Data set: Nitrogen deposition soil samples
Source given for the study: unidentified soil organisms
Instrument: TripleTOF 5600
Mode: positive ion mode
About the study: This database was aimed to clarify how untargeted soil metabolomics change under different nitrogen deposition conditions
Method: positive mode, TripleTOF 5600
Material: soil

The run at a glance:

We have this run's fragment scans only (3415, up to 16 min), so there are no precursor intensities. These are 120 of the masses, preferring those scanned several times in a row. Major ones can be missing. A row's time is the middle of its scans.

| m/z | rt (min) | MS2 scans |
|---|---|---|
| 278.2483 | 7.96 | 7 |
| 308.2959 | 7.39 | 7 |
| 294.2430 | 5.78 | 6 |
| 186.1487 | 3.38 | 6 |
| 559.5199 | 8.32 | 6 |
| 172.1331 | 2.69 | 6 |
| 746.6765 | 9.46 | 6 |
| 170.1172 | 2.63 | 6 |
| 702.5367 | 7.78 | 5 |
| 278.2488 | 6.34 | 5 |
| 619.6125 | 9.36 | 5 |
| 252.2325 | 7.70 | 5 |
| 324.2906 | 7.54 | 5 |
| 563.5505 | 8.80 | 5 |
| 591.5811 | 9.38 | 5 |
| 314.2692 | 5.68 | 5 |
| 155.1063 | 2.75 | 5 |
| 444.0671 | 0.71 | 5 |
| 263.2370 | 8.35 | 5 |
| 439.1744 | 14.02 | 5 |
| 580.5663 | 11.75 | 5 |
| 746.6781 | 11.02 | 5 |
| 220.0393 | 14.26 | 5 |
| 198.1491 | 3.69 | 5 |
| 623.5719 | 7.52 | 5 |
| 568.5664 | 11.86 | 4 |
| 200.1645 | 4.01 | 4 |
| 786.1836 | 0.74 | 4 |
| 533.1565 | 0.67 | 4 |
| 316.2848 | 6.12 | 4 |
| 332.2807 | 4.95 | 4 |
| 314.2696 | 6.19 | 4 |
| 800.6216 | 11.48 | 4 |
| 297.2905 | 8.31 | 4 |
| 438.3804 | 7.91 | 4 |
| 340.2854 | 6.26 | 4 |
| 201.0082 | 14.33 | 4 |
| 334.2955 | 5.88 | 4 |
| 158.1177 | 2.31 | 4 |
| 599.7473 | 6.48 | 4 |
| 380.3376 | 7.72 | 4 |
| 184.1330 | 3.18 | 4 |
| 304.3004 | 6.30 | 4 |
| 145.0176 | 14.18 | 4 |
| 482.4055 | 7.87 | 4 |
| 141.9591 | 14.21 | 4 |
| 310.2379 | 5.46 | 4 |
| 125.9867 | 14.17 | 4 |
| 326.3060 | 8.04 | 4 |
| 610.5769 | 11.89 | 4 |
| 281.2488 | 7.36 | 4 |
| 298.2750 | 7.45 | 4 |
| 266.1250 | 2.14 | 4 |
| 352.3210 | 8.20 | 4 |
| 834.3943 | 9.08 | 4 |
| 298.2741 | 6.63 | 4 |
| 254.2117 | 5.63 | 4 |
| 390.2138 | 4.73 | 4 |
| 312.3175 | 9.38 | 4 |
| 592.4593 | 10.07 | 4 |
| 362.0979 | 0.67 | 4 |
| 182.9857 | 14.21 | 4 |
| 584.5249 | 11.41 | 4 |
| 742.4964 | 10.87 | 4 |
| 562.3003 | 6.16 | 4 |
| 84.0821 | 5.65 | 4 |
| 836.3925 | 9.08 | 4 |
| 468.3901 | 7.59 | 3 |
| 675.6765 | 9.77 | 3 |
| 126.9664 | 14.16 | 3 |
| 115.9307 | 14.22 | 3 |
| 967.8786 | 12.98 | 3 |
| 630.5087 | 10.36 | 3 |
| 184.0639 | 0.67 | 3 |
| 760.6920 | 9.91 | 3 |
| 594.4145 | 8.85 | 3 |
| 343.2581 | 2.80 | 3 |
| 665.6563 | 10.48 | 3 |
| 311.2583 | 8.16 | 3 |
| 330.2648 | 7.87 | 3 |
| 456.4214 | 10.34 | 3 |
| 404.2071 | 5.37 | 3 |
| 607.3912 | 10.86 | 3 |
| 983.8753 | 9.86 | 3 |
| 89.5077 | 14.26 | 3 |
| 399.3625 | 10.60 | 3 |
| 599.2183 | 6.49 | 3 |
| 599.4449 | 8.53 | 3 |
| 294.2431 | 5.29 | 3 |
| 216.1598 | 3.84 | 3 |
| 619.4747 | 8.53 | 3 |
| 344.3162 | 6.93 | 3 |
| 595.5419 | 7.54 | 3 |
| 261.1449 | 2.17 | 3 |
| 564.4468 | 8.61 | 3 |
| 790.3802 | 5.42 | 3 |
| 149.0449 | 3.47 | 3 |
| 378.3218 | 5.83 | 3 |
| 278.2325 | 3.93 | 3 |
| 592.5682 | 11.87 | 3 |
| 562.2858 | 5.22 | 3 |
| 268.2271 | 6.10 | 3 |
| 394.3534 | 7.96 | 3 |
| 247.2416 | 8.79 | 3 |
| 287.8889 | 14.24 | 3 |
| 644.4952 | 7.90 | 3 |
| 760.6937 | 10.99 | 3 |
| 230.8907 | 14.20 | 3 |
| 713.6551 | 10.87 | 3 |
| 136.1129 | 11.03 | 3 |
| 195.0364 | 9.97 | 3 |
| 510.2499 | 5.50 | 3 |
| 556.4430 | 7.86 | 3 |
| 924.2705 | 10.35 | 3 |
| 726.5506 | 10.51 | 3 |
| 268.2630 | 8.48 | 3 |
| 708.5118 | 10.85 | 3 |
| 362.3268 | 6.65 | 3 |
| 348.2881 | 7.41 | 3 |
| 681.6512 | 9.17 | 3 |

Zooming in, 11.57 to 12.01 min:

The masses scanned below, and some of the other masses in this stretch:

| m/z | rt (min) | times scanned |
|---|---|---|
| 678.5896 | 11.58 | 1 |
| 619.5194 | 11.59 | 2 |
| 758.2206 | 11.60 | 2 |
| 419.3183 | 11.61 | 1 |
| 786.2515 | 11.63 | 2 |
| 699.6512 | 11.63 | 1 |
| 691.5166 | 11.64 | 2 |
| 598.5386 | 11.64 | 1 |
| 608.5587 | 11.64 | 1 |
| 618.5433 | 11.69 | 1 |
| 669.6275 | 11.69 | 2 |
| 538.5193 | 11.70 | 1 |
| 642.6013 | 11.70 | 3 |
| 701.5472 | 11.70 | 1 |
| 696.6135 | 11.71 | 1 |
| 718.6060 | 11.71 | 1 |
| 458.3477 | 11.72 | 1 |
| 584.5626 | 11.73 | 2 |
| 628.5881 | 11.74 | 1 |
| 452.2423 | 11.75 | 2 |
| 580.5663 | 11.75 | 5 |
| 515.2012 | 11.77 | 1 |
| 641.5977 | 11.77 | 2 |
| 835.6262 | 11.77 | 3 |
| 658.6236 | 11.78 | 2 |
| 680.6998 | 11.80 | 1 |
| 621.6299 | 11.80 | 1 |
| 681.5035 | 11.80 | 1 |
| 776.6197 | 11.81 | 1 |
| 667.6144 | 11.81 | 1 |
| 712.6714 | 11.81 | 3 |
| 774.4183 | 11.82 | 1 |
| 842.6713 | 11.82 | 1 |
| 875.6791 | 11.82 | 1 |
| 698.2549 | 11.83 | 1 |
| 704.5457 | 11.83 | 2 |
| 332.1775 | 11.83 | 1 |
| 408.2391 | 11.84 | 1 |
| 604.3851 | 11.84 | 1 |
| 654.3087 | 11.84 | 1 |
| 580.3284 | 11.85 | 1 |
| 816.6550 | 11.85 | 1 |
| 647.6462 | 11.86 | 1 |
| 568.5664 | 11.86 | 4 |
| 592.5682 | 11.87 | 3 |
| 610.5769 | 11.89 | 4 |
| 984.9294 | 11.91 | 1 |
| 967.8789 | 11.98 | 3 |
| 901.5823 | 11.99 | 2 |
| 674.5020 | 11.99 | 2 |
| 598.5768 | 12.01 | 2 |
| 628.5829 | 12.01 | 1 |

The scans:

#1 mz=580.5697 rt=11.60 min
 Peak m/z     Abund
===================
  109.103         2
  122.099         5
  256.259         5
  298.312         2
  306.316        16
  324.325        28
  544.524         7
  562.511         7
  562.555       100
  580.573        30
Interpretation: A weak lead: Cer 37:1;O2, C37H73NO3, [M+H]+.
Annotated peaks:
  306.316 C21H40N+
  324.325 C21H42NO+
  562.555 C37H72NO2+ (H2O lost)
  580.573 precursor

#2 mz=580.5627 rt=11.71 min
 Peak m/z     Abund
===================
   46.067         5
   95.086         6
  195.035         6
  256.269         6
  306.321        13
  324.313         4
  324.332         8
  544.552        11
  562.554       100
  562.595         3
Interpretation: A weak lead: Cer 37:1;O2, C37H73NO3, [M+H]+.
Annotated peaks:
  95.086 C7H11+
  544.552 C37H70NO+ (2 H2O lost)
  562.554 C37H72NO2+ (H2O lost)

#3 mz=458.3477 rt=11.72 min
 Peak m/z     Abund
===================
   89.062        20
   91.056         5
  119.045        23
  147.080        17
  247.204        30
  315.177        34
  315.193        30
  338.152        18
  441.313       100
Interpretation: Composition C25H48NO6+; not identified further. A better scan would help confirm this. Much of the strong signal is not assigned to this ion.

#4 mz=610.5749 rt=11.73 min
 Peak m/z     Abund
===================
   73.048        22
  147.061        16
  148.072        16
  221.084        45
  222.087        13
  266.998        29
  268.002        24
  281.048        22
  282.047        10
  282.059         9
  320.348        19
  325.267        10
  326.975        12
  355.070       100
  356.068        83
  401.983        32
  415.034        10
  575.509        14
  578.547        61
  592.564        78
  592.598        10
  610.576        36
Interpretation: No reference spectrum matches. No formula scored well. Precursor loses H2O to 592.564, CH4O to 578.547.

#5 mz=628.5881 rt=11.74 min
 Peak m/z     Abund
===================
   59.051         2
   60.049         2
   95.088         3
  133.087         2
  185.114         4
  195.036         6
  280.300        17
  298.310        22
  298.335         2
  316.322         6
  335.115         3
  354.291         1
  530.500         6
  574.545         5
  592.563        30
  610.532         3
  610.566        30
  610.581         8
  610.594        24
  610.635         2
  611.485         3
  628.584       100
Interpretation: Tentative composition C38H78NO5+.
Annotated peaks:
  280.300 C19H38N+
  298.310 C19H40NO+
  316.322 C19H42NO2+
  574.545 C34H72NO5+ (C4H6 lost)
  592.563 C38H74NO3+ (2 H2O lost)
  610.581 C38H76NO4+ (H2O lost)
  628.584 precursor

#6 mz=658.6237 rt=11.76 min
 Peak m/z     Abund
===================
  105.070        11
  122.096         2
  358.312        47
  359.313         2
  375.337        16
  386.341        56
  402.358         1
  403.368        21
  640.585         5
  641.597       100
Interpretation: Tentative composition C42H80N3O2+.
Structure candidates for C42H76N2O2 [M+NH4]+, most likely first:
  CCCCCCCCCCCCCCCCCC(=O)NCc1cccc(CNC(=O)CCCCCCCCCCCCCCC)c1 (in silico), p=20%
  other, p=80%
Annotated peaks:
  105.070 C8H9+
  358.312 C24H40NO+
  375.337 C24H43N2O+
  386.341 C26H44NO+
  403.368 C26H47N2O+
  641.597 C42H77N2O2+ (NH3 lost)

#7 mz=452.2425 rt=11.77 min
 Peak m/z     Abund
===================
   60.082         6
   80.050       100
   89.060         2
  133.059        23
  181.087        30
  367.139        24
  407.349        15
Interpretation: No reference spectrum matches. No formula scored well. Low-mass fragments fit 80.050 C5H6N+, 60.082 C3H10N+.

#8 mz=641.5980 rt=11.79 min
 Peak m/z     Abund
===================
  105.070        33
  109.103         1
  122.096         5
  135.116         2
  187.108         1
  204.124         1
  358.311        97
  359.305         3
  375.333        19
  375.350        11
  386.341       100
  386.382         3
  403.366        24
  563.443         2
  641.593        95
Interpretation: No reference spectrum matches. Ranked ion formulas (unconfirmed): C42H77N2O2+ 0.71. Under C42H77N2O2+: fragments: 403.366 C26H47N2O+, 386.341 C26H44NO+, 358.311 C24H40NO+, 122.096 C8H12N+, 105.070 C8H9+.

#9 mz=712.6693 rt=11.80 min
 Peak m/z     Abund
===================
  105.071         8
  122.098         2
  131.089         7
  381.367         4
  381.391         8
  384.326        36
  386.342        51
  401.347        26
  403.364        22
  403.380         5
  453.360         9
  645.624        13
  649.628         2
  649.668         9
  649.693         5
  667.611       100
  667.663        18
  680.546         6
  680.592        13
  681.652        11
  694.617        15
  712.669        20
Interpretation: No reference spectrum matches. No formula scored well. Precursor loses C2H7N to 667.611. Low-mass fragments fit 105.071 C8H9+.

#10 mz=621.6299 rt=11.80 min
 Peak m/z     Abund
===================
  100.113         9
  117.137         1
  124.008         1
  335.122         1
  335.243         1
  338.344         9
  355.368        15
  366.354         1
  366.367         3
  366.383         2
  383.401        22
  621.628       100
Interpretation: Likely formula C40H80N2O2 ([M+H]+, ion C40H81N2O2+). Class: Fatty Acyls.
Structure candidates for C40H80N2O2 [M+H]+, most likely first:
  CCCCCCCCCCCCCCCCCC(=O)NCCCCCCNC(=O)CCCCCCCCCCCCCCC (in silico), p=19%
  N-[(5R)-5-(hexadecanoylamino)hexyl]octadecanamide, CCCCCCCCCCCCCCCCCC(=O)NCCCCC(C)NC(=O)CCCCCCCCCCCCCCC, p=7%
  N-[(2R)-6-(hexadecanoylamino)hexan-2-yl]octadecanamide, CCCCCCCCCCCCCCCCCC(=O)NC(C)CCCCNC(=O)CCCCCCCCCCCCCCC, p=4%
  other, p=70%
Annotated peaks:
  100.113 C6H14N+
  338.344 C22H44NO+
  355.368 C22H47N2O+
  383.401 C24H51N2O+
  621.628 precursor

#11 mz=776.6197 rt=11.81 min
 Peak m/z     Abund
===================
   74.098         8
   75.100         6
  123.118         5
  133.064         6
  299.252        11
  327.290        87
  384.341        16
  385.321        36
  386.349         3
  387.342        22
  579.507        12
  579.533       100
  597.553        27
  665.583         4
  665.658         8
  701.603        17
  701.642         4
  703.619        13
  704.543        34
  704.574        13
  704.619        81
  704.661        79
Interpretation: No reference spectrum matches. No formula scored well. Low-mass fragments fit 123.118 C9H15+, 74.098 C4H12N+.

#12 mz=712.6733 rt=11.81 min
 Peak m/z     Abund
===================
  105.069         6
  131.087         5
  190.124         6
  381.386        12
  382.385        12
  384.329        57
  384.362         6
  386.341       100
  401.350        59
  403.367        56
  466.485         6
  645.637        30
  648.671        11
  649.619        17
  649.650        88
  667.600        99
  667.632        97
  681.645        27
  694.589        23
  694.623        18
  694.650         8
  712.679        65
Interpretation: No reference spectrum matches. Ranked ion formulas (unconfirmed): C46H86N3O2+ 0.37. Low-mass fragments fit 131.087 C10H11+.

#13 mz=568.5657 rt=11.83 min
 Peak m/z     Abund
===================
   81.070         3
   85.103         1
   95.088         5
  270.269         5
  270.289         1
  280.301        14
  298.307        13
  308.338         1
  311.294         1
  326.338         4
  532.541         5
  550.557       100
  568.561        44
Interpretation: A weak lead: Cer 36:0;O2, C36H73NO3, [M+H]+.
Annotated peaks:
  280.301 C19H38N+
  550.557 C36H72NO2+ (H2O lost)
  568.561 precursor

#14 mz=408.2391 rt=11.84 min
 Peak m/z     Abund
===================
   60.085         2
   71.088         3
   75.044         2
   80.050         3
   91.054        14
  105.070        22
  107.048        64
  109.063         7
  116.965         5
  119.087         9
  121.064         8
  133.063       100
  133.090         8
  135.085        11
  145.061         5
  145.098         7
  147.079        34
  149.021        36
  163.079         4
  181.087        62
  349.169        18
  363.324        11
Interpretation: Composition C22H34NO6+; not identified further. Another ion of the same compound would help confirm this. Much of the strong signal is not assigned to this ion.

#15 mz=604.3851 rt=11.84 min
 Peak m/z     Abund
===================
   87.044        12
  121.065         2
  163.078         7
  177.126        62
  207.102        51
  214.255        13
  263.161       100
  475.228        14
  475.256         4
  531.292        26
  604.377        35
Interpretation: Tentative composition C34H54NO8+. This spectrum alone may not be enough to confirm it.

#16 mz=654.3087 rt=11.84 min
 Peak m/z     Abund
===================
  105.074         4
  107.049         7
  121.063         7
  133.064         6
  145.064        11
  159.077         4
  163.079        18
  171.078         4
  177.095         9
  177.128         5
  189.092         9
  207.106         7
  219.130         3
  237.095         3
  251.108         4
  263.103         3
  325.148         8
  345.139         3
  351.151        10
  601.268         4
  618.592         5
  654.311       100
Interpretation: Tentative composition C39H44NO8+.
Annotated peaks:
  107.049 C7H7O+
  133.064 C9H9O+
  145.064 C10H9O+
  177.128 C12H17O+
  189.092 C12H13O2+
  251.108 C17H15O2+
  654.311 precursor

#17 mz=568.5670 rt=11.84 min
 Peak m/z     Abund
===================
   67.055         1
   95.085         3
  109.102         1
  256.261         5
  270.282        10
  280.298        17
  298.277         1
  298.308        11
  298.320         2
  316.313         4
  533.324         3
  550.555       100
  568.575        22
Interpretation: A weak lead: Cer 36:0;O2, C36H73NO3, [M+H]+.
Annotated peaks:
  270.282 C17H36NO+
  550.555 C36H72NO2+ (H2O lost)

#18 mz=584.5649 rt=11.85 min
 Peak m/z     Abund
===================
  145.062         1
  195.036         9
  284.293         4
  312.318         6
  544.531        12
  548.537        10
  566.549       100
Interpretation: A weak lead: Cer 36:0;O3, C36H73NO4, [M+H]+. A better scan would help confirm this.
Annotated peaks:
  544.531 C33H70NO4+ (C3H4 lost)
  548.537 C36H70NO2+ (2 H2O lost)
  566.549 C36H72NO3+ (H2O lost)

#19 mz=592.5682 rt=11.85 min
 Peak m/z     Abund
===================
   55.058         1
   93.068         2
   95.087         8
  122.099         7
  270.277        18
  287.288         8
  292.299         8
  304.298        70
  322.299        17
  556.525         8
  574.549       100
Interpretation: Composition C38H74NO3+; not identified further. A better scan would help confirm this.

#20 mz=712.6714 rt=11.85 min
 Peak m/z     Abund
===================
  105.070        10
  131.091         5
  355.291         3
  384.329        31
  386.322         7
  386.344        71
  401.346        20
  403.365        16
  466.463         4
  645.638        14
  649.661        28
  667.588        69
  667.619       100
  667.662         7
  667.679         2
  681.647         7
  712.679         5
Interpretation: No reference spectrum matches. No formula scored well. Precursor loses C2H7N to 667.619. Low-mass fragments fit 105.070 C8H9+.

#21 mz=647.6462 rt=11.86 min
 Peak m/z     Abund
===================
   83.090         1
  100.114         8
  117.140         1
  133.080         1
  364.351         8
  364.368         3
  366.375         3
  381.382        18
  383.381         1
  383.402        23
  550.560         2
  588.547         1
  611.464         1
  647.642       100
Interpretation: Likely formula C42H82N2O2 ([M+H]+, ion C42H83N2O2+). Class: Fatty Acyls.
Structure candidates for C42H82N2O2 [M+H]+, most likely first:
  CCCCCCCCC=CCCCCCCCC(=O)NCCCCC(C)NC(=O)CCCCCCCCCCCCCCCCC, p=20%
  CCCCCCCCC=CCCCCCCCC(=O)NCCCCCCNC(=O)CCCCCCCCCCCCCCCCC (in silico), p=13%
  other, p=67%
Annotated peaks:
  366.375 C24H48NO+
  381.382 C24H49N2O+
  383.402 C24H51N2O+
  550.560 C36H72NO2+ (C6H11N lost)
  647.642 precursor

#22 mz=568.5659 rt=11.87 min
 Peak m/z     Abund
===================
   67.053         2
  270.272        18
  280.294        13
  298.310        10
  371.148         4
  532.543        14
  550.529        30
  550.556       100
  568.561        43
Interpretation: A weak lead: Cer 36:0;O2, C36H73NO3, [M+H]+.
Annotated peaks:
  298.310 C19H40NO+
  532.543 C36H70NO+ (2 H2O lost)
  550.556 C36H72NO2+ (H2O lost)

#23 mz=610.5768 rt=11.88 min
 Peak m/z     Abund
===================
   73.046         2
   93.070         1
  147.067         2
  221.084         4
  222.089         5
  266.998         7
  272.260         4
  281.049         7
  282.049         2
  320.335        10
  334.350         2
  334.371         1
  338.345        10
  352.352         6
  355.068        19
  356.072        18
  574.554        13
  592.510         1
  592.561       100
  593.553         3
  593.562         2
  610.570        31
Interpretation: Composition C38H76NO4+; not identified further.

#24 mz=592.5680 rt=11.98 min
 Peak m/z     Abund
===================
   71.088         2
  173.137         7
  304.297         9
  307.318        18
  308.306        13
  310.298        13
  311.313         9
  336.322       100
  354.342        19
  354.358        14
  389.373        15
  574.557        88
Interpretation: Tentative composition C38H74NO3+. A better scan would help confirm this.

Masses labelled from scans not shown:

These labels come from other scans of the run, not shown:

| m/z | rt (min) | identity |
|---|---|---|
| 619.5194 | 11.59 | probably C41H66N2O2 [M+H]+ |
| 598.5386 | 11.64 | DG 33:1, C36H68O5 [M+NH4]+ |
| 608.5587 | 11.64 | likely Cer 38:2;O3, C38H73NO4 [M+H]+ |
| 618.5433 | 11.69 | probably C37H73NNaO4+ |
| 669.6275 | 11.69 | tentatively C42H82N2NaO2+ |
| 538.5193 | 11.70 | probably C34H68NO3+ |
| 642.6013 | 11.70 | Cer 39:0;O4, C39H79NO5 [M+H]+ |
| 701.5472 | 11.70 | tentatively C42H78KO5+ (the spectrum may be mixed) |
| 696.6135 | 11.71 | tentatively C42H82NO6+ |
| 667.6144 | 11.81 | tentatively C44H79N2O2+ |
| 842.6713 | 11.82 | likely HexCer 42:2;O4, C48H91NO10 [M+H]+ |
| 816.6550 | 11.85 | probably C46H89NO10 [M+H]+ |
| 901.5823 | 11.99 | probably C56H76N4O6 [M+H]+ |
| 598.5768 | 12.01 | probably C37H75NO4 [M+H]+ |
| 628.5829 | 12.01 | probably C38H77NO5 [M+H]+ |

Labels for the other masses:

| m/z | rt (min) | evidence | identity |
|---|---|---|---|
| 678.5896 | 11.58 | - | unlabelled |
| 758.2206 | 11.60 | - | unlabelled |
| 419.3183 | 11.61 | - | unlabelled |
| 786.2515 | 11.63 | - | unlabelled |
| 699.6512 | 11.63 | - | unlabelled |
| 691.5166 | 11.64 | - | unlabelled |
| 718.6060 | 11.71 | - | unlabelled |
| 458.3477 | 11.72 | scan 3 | probably C25H48NO6+ (the spectrum may be mixed) |
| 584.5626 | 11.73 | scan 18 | tentatively Cer 36:0;O3, C36H73NO4 [M+H]+ |
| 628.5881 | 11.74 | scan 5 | tentatively C38H78NO5+ |
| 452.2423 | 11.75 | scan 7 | unlabelled |
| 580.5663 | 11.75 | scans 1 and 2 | tentatively Cer 37:1;O2, C37H73NO3 [M+H]+ |
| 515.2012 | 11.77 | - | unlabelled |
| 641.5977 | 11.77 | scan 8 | unlabelled |
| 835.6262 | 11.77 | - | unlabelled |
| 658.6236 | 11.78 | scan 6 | tentatively C42H80N3O2+ |
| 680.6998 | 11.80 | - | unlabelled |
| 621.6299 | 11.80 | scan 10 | probably C40H80N2O2 [M+H]+ |
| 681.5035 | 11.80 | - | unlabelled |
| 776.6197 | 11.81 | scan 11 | unlabelled |
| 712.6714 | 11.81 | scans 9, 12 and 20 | unlabelled |
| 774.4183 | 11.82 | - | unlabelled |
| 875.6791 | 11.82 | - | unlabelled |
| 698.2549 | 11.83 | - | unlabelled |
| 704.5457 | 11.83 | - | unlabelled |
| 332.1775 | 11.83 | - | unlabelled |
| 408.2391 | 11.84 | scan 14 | probably C22H34NO6+ (the spectrum may be mixed) |
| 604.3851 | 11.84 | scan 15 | tentatively C34H54NO8+ |
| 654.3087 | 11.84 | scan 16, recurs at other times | tentatively C39H44NO8+ (perhaps background, or a peak's tail) |
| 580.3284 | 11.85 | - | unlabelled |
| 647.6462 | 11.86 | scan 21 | probably C42H82N2O2 [M+H]+ |
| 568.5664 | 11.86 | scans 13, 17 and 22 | tentatively Cer 36:0;O2, C36H73NO3 [M+H]+ |
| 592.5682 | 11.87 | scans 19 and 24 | probably C38H74NO3+ |
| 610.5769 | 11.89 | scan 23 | probably C38H76NO4+ |
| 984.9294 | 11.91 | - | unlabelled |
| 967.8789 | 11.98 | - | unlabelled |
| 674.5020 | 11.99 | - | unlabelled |